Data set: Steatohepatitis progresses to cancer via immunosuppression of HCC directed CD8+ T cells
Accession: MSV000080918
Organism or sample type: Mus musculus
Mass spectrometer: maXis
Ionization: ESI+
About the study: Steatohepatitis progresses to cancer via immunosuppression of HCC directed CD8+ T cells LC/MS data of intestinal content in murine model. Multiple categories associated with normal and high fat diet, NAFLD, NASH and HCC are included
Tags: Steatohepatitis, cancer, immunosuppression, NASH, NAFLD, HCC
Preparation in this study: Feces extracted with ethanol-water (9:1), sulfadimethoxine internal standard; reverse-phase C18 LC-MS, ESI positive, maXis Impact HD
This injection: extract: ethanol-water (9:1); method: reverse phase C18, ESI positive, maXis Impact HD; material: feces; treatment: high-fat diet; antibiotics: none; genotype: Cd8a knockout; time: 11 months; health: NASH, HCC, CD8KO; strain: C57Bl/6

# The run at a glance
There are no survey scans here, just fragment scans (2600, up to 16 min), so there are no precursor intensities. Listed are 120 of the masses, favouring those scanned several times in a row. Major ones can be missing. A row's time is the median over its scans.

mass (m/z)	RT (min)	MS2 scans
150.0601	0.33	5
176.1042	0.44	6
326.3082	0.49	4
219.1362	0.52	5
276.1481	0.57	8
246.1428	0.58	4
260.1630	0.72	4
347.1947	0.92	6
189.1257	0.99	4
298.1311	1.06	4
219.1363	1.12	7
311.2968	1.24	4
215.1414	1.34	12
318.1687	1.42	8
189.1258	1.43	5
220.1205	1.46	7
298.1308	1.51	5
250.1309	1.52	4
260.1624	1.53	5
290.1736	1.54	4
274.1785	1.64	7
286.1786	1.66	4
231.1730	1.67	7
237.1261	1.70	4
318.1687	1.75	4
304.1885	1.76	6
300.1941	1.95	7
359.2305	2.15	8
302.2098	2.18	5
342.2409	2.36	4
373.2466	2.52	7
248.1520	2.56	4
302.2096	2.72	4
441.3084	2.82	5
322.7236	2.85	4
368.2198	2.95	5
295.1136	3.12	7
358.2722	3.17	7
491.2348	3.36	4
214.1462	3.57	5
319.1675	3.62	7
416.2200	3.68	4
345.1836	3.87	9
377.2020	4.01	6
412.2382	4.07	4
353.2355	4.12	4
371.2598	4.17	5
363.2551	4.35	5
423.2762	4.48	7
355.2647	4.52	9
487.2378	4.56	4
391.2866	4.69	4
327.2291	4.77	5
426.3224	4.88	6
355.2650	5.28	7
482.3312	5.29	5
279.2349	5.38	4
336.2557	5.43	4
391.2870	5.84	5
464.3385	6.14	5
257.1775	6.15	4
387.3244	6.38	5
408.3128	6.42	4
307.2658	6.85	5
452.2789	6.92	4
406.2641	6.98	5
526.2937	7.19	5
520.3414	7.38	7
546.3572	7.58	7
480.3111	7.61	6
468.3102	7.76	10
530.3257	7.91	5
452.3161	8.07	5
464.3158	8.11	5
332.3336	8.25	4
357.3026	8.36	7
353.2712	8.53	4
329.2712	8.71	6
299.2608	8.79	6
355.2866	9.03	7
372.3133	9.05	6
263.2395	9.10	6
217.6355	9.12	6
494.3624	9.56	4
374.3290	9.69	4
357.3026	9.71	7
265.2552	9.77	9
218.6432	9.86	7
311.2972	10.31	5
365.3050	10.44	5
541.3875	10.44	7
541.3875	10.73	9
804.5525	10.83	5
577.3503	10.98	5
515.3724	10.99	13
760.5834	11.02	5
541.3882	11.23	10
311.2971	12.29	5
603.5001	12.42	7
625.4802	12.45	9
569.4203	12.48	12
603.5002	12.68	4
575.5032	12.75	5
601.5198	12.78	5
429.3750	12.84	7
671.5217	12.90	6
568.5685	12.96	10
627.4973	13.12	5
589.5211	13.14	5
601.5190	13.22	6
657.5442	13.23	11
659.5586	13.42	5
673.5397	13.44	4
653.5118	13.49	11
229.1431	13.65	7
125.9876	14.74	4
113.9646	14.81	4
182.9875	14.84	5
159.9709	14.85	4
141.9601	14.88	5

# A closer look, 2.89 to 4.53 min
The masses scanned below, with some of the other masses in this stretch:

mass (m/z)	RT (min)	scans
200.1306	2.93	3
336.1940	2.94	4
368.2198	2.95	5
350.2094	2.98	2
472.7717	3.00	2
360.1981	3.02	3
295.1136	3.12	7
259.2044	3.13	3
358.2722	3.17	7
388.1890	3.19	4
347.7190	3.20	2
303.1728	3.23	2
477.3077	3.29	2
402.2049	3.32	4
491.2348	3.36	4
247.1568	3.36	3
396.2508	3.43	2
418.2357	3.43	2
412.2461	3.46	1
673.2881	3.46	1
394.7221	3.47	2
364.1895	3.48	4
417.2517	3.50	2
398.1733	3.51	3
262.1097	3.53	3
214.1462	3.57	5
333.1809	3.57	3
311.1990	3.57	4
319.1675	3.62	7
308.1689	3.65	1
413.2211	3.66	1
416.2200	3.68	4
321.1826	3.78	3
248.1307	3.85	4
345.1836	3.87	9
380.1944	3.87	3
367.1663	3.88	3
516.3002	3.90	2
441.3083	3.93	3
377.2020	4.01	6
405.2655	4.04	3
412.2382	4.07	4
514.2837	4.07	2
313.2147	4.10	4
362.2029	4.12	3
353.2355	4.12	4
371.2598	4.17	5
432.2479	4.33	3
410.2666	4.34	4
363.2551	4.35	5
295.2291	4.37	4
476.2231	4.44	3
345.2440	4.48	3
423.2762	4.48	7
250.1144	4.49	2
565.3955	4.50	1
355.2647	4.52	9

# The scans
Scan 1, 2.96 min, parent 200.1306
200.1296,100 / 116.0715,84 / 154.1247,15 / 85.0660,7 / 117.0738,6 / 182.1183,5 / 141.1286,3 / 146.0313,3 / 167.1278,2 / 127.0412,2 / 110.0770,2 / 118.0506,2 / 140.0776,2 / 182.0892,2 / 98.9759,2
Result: Likely formula C10H17NO3 ([M+H]+, ion C10H18NO3+). (p = 0.97).
Peak assignments: 85.0660 = C5H9O+ | 116.0715 = C5H10NO2+ loss of C5H8O | 154.1247 = C9H16NO+ loss of CH2O2 | 182.1183 = C10H16NO2+ loss of H2O | 200.1296 = C10H18NO3+ (precursor)
Structure candidates for C10H17NO3 [M+H]+, most likely first: 1-(2-methylbutanoyl)pyrrolidine-2-carboxylic acid, CCC(C)C(=O)N1CCCC1C(=O)O: 0.14 | 1-(3-methylbutanoyl)pyrrolidine-2-carboxylic acid, CC(C)CC(=O)N1CCCC1C(=O)O: 0.14 | 1-(2,2-dimethylpropanoyl)pyrrolidine-2-carboxylic acid, CC(C)(C)C(=O)N1CCCC1C(=O)O: 0.04 | 1-pentanoylpyrrolidine-2-carboxylic acid, CCCCC(=O)N1CCCC1C(=O)O (in silico): 0.03 | none of these: 0.65

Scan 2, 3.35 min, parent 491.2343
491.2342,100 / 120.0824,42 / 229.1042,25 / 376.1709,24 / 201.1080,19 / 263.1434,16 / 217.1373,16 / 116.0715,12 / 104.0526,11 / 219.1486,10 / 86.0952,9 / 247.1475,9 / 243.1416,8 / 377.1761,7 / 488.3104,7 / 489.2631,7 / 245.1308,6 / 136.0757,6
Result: Likely formula C24H34N4O5S ([M+H]+, ion C24H35N4O5S+). (p = 0.80).
Peak assignments: 86.0952 = C5H12N+ | 104.0526 = C4H10NS+ | 116.0715 = C5H10NO2+ | 120.0824 = C8H10N+ | 136.0757 = C8H10NO+ | 201.1080 = C9H17N2OS+ | 491.2342 = C24H35N4O5S+ (precursor)
Structure candidates for C24H34N4O5S [M+H]+, most likely first: CSCCC(N)C(=O)N1CCCC1C(=O)NC(Cc1ccccc1)C(=O)N1CCCC1C(=O)O (in silico): 0.16 | CSCCC(NC(=O)C1CCCN1)C(=O)NC(Cc1ccccc1)C(=O)N1CCCC1C(=O)O (in silico): 0.03 | none of these: 0.81

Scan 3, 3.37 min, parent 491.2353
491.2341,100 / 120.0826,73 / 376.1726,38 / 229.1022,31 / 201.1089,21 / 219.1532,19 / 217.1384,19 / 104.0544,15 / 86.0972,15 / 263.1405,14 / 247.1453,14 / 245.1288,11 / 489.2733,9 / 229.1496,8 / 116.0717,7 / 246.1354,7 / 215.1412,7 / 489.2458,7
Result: Likely formula C24H34N4O5S ([M+H]+, ion C24H35N4O5S+). (p = 0.81).
Peak assignments: 86.0972 = C5H12N+ | 104.0544 = C4H10NS+ | 116.0717 = C5H10NO2+ | 120.0826 = C8H10N+ | 201.1089 = C9H17N2OS+ | 215.1412 = C10H19N2O3+ | 217.1384 = C10H21N2OS+ | 219.1532 = C10H23N2OS+ | 229.1496 = C10H21N4S+ | 245.1288 = C14H17N2O2+ | 247.1453 = C14H19N2O2+ | 263.1405 = C14H19N2O3+ | 376.1726 = C19H26N3O3S+ | 491.2341 = C24H35N4O5S+ (precursor)
Structure candidates for C24H34N4O5S [M+H]+, most likely first: CSCCC(N)C(=O)N1CCCC1C(=O)NC(Cc1ccccc1)C(=O)N1CCCC1C(=O)O (in silico): 0.16 | CSCCC(NC(=O)C1CCCN1)C(=O)NC(Cc1ccccc1)C(=O)N1CCCC1C(=O)O (in silico): 0.03 | none of these: 0.81

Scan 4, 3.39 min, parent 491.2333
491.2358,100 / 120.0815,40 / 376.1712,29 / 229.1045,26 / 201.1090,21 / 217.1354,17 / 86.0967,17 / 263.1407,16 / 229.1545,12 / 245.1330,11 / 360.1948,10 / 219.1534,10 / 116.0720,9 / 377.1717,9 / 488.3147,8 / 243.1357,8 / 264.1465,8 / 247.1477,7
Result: Likely formula C24H34N4O5S ([M+H]+, ion C24H35N4O5S+). (p = 0.89).
Peak assignments: 86.0967 = C5H12N+ | 116.0720 = C5H10NO2+ | 120.0815 = C8H10N+ | 201.1090 = C9H17N2OS+ | 217.1354 = C13H17N2O+ | 219.1534 = C10H23N2OS+ | 229.1545 = C11H21N2O3+ | 243.1357 = C11H19N2O4+ | 491.2358 = C24H35N4O5S+ (precursor)
Structure candidates for C24H34N4O5S [M+H]+, most likely first: CSCCC(N)C(=O)N1CCCC1C(=O)NC(Cc1ccccc1)C(=O)N1CCCC1C(=O)O (in silico): 0.22 | none of these: 0.78

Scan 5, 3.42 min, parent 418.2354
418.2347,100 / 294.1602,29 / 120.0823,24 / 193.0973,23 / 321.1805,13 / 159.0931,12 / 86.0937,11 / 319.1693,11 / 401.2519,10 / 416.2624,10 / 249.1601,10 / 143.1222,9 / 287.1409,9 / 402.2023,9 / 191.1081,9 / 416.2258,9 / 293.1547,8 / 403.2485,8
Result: Ion formula probably C22H32N3O5+. This ion alone may not settle the call. (p = 0.72).
Peak assignments: 120.0823 = C8H10N+ | 159.0931 = C10H11N2+ | 191.1081 = C12H15O2+ | 193.0973 = C10H13N2O2+ | 249.1601 = C14H21N2O2+ | 287.1409 = C16H19N2O3+ | 321.1805 = C17H25N2O4+ loss of C5H7NO | 402.2023 = C21H28N3O5+ loss of CH4 | 418.2347 = C22H32N3O5+ (precursor)

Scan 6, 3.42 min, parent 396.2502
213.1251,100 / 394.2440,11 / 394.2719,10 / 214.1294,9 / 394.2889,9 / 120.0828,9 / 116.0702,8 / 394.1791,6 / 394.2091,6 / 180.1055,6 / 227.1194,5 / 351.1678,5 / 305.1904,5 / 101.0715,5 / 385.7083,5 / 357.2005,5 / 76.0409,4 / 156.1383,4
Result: Likely formula C20H33N3O5 ([M+H]+, ion C20H34N3O5+). A better scan would help confirm this. (p = 0.71).
Peak assignments: 76.0409 = C2H6NO2+ | 101.0715 = C4H9N2O+ | 116.0702 = C5H10NO2+ | 120.0828 = C8H10N+ | 156.1383 = C9H18NO+ | 213.1251 = C10H17N2O3+

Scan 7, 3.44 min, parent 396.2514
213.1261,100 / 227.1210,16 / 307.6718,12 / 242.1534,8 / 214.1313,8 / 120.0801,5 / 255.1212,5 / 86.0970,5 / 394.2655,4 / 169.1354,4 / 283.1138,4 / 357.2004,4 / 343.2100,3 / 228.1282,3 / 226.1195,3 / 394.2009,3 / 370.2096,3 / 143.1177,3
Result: Ion formula probably C20H34N3O5+. A better scan would help confirm this. (p = 0.73).
Peak assignments: 86.0970 = C5H12N+ | 120.0801 = C8H10N+ | 169.1354 = C9H17N2O+ | 242.1534 = C11H20N3O3+ | 255.1212 = C13H19O5+

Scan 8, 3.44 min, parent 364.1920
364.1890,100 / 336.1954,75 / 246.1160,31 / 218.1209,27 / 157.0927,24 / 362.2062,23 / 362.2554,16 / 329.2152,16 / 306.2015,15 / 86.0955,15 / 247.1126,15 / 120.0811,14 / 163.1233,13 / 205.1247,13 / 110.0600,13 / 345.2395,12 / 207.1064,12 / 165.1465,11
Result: Ion formula probably C23H26NO3+.

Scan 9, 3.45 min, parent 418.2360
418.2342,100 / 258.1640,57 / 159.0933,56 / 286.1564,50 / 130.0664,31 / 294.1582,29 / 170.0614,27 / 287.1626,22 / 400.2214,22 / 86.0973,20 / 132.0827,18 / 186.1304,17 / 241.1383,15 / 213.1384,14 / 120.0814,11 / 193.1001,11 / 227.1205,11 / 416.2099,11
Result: Appears at about the same time as scan 6, and together they fit one molecule, C20H33N3O5, as [M+H]+ there and [M+Na]+ here. Going by this scan only: Ion formula probably C22H32N3O5+. (p = 0.65).
Peak assignments: 86.0973 = C5H12N+ | 120.0814 = C8H10N+ | 130.0664 = C9H8N+ | 132.0827 = C9H10N+ | 159.0933 = C10H11N2+ | 170.0614 = C11H8NO+ | 186.1304 = C13H16N+ | 213.1384 = C14H17N2+ | 227.1205 = C14H15N2O+ | 258.1640 = C15H20N3O+ | 286.1564 = C16H20N3O2+ | 400.2214 = C22H30N3O4+ loss of H2O | 418.2342 = C22H32N3O5+ (precursor)

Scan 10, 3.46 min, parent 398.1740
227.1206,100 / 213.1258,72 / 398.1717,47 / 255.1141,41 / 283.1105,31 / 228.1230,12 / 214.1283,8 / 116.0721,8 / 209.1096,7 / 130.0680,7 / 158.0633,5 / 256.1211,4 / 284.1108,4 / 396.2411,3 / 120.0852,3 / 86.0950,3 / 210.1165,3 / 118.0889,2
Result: Likely formula C21H23N3O5 ([M+H]+, ion C21H24N3O5+). (p = 0.83).
Peak assignments: 116.0721 = C5H10NO2+ | 209.1096 = C14H13N2+ | 213.1258 = C10H17N2O3+ | 227.1206 = C14H15N2O+ | 255.1141 = C15H15N2O2+ | 283.1105 = C16H15N2O3+ | 398.1717 = C21H24N3O5+ (precursor)
Structure candidates for C21H23N3O5 [M+H]+, most likely first: O=C(Cc1c[nH]c2ccccc12)C(=O)N1CCCC1C(=O)N1CCCC1C(=O)O (in silico): 0.21 | none of these: 0.79

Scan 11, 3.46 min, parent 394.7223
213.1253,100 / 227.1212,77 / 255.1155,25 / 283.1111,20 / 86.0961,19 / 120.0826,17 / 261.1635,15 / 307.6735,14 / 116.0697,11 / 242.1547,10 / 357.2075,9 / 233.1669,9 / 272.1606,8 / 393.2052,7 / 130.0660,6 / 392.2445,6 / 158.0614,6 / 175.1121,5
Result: Small ions: 116.0697 C5H10NO2+, 86.0961 C5H12N+.

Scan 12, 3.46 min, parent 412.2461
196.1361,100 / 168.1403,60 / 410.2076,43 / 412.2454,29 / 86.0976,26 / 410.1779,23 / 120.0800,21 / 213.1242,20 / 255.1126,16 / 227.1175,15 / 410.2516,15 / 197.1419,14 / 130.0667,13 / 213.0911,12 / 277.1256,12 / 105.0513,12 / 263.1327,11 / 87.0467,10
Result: Likely formula C20H33N3O6 ([M+H]+, ion C20H34N3O6+). A better scan would help confirm this. (p = 0.71).
Peak assignments: 86.0976 = C5H12N+ | 120.0800 = C8H10N+ | 130.0667 = C9H8N+ | 168.1403 = C10H18NO+ | 196.1361 = C11H18NO2+ | 213.0911 = C14H13O2+ | 213.1242 = C10H17N2O3+ | 412.2454 = C20H34N3O6+ (precursor)

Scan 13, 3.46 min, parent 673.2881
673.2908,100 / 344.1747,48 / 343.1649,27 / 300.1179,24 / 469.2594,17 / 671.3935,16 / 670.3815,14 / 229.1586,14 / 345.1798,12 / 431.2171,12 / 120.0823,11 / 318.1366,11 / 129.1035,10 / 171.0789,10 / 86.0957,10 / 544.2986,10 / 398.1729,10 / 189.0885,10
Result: Ion formula probably C34H42N4NaO9+. This ion alone may not settle the call. (p = 0.57).
Peak assignments: 86.0957 = C5H12N+ | 120.0823 = C8H10N+ | 129.1035 = C6H13N2O+ | 673.2908 = C34H42N4NaO9+ (precursor)

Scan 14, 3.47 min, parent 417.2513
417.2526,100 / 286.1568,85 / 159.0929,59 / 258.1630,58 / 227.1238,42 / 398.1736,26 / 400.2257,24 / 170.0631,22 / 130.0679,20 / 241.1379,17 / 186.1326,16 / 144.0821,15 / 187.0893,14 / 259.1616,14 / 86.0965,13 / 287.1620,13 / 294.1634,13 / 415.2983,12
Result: [M+H]+ of C22H32N4O4; a weak lead is CCC(C)C(NC(=O)C(NC(=O)C(N)Cc1c[nH]c2ccccc12)C(C)C)C(=O)O or something close to it. (p = 0.51).
Peak assignments: 86.0965 = C5H12N+ | 144.0821 = C10H10N+ | 159.0929 = C10H11N2+ | 187.0893 = C11H11N2O+ | 258.1630 = C15H20N3O+ | 286.1568 = C16H20N3O2+ | 400.2257 = C22H30N3O4+ loss of NH3 | 417.2526 = C22H33N4O4+ (precursor)
Structure candidates for C22H32N4O4 [M+H]+, most likely first: CC(C)CC(NC(=O)C(NC(=O)C(N)Cc1c[nH]c2ccccc12)C(C)C)C(=O)O: 0.08 | CCC(C)C(NC(=O)C(NC(=O)C(N)Cc1c[nH]c2ccccc12)C(C)C)C(=O)O: 0.08 | none of these: 0.84

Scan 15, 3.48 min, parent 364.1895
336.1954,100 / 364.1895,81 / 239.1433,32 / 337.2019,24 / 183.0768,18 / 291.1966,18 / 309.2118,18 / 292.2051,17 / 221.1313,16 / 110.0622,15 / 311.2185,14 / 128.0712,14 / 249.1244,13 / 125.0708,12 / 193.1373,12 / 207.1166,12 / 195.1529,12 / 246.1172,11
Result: Ion formula probably C18H26N3O5+. A better scan would help confirm this. (p = 0.85).
Peak assignments: 110.0622 = C6H8NO+ | 125.0708 = C6H9N2O+ | 128.0712 = C6H10NO2+ | 183.0768 = C8H11N2O3+ | 207.1166 = C16H15+ | 239.1433 = C17H19O+ | 249.1244 = C13H17N2O3+ | 292.2051 = C16H26N3O2+ loss of C2O3 | 336.1954 = C17H26N3O4+ loss of CO | 364.1895 = C18H26N3O5+ (precursor)

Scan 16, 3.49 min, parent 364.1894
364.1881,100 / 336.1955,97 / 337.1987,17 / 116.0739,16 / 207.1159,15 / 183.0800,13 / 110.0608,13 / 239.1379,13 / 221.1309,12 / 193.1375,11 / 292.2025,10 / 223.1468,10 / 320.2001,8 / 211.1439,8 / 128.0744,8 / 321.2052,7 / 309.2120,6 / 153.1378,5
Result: Ion formula probably C18H26N3O5+. A better scan would help confirm this. (p = 0.86).
Peak assignments: 110.0608 = C6H8NO+ | 153.1378 = C9H17N2+ | 211.1439 = C11H19N2O2+ | 221.1309 = C12H17N2O2+ | 239.1379 = C12H19N2O3+ | 292.2025 = C16H26N3O2+ loss of C2O3 | 320.2001 = C17H26N3O3+ loss of CO2 | 336.1955 = C17H26N3O4+ loss of CO | 364.1881 = C18H26N3O5+ (precursor)

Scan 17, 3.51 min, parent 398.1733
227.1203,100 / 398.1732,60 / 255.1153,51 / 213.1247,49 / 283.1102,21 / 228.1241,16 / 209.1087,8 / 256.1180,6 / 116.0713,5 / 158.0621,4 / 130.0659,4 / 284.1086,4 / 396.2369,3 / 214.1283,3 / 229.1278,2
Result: Likely formula C21H23N3O5 ([M+H]+, ion C21H24N3O5+). (p = 0.83).
Peak assignments: 116.0713 = C5H10NO2+ | 130.0659 = C9H8N+ | 158.0621 = C10H8NO+ | 209.1087 = C14H13N2+ | 213.1247 = C10H17N2O3+ | 227.1203 = C14H15N2O+ | 283.1102 = C16H15N2O3+ | 398.1732 = C21H24N3O5+ (precursor)
Structure candidates for C21H23N3O5 [M+H]+, most likely first: O=C(Cc1c[nH]c2ccccc12)C(=O)N1CCCC1C(=O)N1CCCC1C(=O)O (in silico): 0.21 | none of these: 0.79

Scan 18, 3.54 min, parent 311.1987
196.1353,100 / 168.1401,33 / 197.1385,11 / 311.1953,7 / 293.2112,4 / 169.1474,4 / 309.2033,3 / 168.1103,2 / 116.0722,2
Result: Likely formula C16H26N2O4 ([M+H]+, ion C16H27N2O4+). (p = 0.82).
Peak assignments: 168.1401 = C10H18NO+ | 196.1353 = C11H18NO2+ | 311.1953 = C16H27N2O4+ (precursor)
Structure candidates for C16H26N2O4 [M+H]+, most likely first: CC(C)(C)CC(=O)N1CCCC1C(=O)N1CCC(C(=O)O)C1: 0.13 | CCCCCC(=O)N1CCCC1C(=O)N1CCCC1C(=O)O (in silico): 0.06 | none of these: 0.81

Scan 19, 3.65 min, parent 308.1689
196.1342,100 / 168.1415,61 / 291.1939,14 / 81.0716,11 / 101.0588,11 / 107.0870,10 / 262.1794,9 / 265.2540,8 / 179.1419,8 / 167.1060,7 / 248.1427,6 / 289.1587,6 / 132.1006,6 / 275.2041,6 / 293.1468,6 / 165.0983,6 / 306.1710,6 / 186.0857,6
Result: Small ions: 107.0870 C8H11+, 81.0716 C6H9+.

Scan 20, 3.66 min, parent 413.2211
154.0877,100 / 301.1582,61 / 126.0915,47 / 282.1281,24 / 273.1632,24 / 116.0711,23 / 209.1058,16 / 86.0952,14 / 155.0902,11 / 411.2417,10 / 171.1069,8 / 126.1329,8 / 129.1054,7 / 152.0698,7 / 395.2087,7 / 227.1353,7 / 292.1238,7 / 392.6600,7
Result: Tentative formulas, best first: C22H29N4O4+, score 0.29. Small ions: 116.0711 C5H10NO2+, 86.0952 C5H12N+.

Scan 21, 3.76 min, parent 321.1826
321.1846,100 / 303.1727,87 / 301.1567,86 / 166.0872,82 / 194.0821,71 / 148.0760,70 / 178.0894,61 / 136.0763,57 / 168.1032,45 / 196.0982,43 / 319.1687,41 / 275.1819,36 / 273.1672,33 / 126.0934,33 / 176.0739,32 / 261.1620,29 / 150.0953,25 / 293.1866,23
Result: Likely formula C17H24N2O4 ([M+H]+, ion C17H25N2O4+). A better scan would help confirm this. (p = 0.77).
Peak assignments: 126.0934 = C7H12NO+ | 136.0763 = C8H10NO+ | 148.0760 = C9H10NO+ | 166.0872 = C9H12NO2+ | 168.1032 = C9H14NO2+ | 194.0821 = C10H12NO3+ | 196.0982 = C10H14NO3+ | 261.1620 = C15H21N2O2+ loss of C2H4O2 | 293.1866 = C16H25N2O3+ loss of CO | 303.1727 = C17H23N2O3+ loss of H2O | 321.1846 = C17H25N2O4+ (precursor)

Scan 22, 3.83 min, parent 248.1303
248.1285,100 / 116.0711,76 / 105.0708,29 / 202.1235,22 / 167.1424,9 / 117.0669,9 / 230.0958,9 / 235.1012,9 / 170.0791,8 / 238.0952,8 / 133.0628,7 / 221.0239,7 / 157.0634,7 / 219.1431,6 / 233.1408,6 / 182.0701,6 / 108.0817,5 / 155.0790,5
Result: Likely formula C14H17NO3 ([M+H]+, ion C14H18NO3+). (p = 0.94). Likely class: Carboxylic acids and derivatives.
Peak assignments: 105.0708 = C8H9+ | 108.0817 = C7H10N+ | 116.0711 = C5H10NO2+ | 202.1235 = C13H16NO+ loss of CH2O2 | 248.1285 = C14H18NO3+ (precursor)
Structure candidates for C14H17NO3 [M+H]+, most likely first: 1-(3-phenylpropanoyl)pyrrolidine-2-carboxylic acid, O=C(O)C1CCCN1C(=O)CCc1ccccc1: 0.45 | none of these: 0.55

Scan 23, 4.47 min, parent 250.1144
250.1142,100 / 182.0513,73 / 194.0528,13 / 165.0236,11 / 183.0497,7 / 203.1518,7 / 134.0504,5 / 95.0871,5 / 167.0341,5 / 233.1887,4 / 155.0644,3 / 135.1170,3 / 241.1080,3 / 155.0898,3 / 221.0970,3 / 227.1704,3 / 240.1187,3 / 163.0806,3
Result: Likely formula C11H15N5S ([M+H]+, ion C11H16N5S+). (p = 0.90).
Peak assignments: 95.0871 = C7H11+ | 155.0644 = C7H11N2S+ loss of C4H5N3 | 165.0236 = C6H5N4S+ loss of C5H11N | 182.0513 = C6H8N5S+ loss of C5H8 | 194.0528 = C7H8N5S+ loss of C4H8 | 250.1142 = C11H16N5S+ (precursor)
Structure candidates for C11H15N5S [M+H]+, most likely first: N-(3-methylbut-2-enyl)-2-methylsulfanyl-7H-purin-6-amine, CSc1nc(NCC=C(C)C)c2[nH]cnc2n1: 0.33 | none of these: 0.67

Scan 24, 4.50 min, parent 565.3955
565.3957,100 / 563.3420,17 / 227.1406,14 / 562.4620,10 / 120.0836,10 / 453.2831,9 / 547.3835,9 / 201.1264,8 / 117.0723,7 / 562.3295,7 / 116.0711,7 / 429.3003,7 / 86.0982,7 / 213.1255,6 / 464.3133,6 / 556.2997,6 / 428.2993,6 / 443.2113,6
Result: Mass differences fit H2O to 547.3835. Small ions: 116.0711 C5H10NO2+, 86.0982 C5H12N+.

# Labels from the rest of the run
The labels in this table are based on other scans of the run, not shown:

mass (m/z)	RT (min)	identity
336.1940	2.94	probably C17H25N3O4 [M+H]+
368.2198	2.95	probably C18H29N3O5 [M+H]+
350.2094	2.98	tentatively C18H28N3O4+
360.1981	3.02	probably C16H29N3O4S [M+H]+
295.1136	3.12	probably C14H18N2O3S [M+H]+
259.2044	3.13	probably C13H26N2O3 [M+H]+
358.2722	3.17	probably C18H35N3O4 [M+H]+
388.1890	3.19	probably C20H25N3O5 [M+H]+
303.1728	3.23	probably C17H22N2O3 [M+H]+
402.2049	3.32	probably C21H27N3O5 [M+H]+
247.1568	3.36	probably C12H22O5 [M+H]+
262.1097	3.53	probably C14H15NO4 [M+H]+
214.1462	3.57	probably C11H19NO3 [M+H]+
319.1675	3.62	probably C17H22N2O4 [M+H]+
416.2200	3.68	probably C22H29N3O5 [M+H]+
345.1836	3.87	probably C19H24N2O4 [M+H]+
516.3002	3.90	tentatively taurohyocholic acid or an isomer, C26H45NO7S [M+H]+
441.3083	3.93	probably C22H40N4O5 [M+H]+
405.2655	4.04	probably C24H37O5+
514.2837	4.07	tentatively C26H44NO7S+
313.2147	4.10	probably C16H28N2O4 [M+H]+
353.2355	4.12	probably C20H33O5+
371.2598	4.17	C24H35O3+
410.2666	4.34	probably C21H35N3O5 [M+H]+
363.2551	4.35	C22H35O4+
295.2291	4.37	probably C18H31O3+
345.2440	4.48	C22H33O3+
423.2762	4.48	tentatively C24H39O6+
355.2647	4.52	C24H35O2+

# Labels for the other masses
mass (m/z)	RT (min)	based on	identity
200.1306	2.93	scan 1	probably C10H17NO3 [M+H]+
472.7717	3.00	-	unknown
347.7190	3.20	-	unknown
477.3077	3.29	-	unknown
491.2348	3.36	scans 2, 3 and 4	probably C24H34N4O5S [M+H]+
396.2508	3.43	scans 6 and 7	probably C20H33N3O5 [M+H]+
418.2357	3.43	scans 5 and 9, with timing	tentatively C22H32N3O5+, though it may just be [M+Na]+ of the molecule that gives 396.2508 (C20H33N3O5)
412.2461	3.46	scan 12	probably C20H33N3O6 [M+H]+
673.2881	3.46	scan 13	tentatively C34H42N4NaO9+
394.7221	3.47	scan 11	unknown
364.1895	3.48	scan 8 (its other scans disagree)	tentatively C23H26NO3+
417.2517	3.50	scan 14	tentatively CCC(C)C(NC(=O)C(NC(=O)C(N)Cc1c[nH]c2ccccc12)C(C)C)C(=O)O or an isomer, C22H32N4O4 [M+H]+
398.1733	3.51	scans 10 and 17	probably C21H23N3O5 [M+H]+
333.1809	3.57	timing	probably [M+Na]+ of the molecule that gives 311.1990 (C16H26N2O4)
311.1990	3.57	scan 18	probably C16H26N2O4 [M+H]+
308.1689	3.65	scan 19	unknown
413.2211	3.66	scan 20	unknown
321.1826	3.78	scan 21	probably C17H24N2O4 [M+H]+
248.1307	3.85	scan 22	probably C14H17NO3 [M+H]+
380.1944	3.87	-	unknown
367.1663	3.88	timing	probably [M+Na]+ of the molecule that gives 345.1836 (C19H24N2O4)
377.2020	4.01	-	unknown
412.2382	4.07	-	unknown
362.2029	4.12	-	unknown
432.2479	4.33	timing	probably [M+Na]+ of the molecule that gives 410.2666 (C21H35N3O5)
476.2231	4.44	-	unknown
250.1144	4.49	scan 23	probably C11H15N5S [M+H]+
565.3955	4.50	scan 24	unknown

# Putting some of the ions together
- At 3.57 min, 2 masses probably come from one molecule, C16H26N2O4: 311.1990 [M+H]+ and 333.1809 [M+Na]+.
- At 3.87 min, 2 masses probably come from one molecule, C19H24N2O4: 345.1836 [M+H]+ and 367.1663 [M+Na]+.
- At 4.34 min, 2 masses probably come from one molecule, C21H35N3O5: 410.2666 [M+H]+ and 432.2479 [M+Na]+.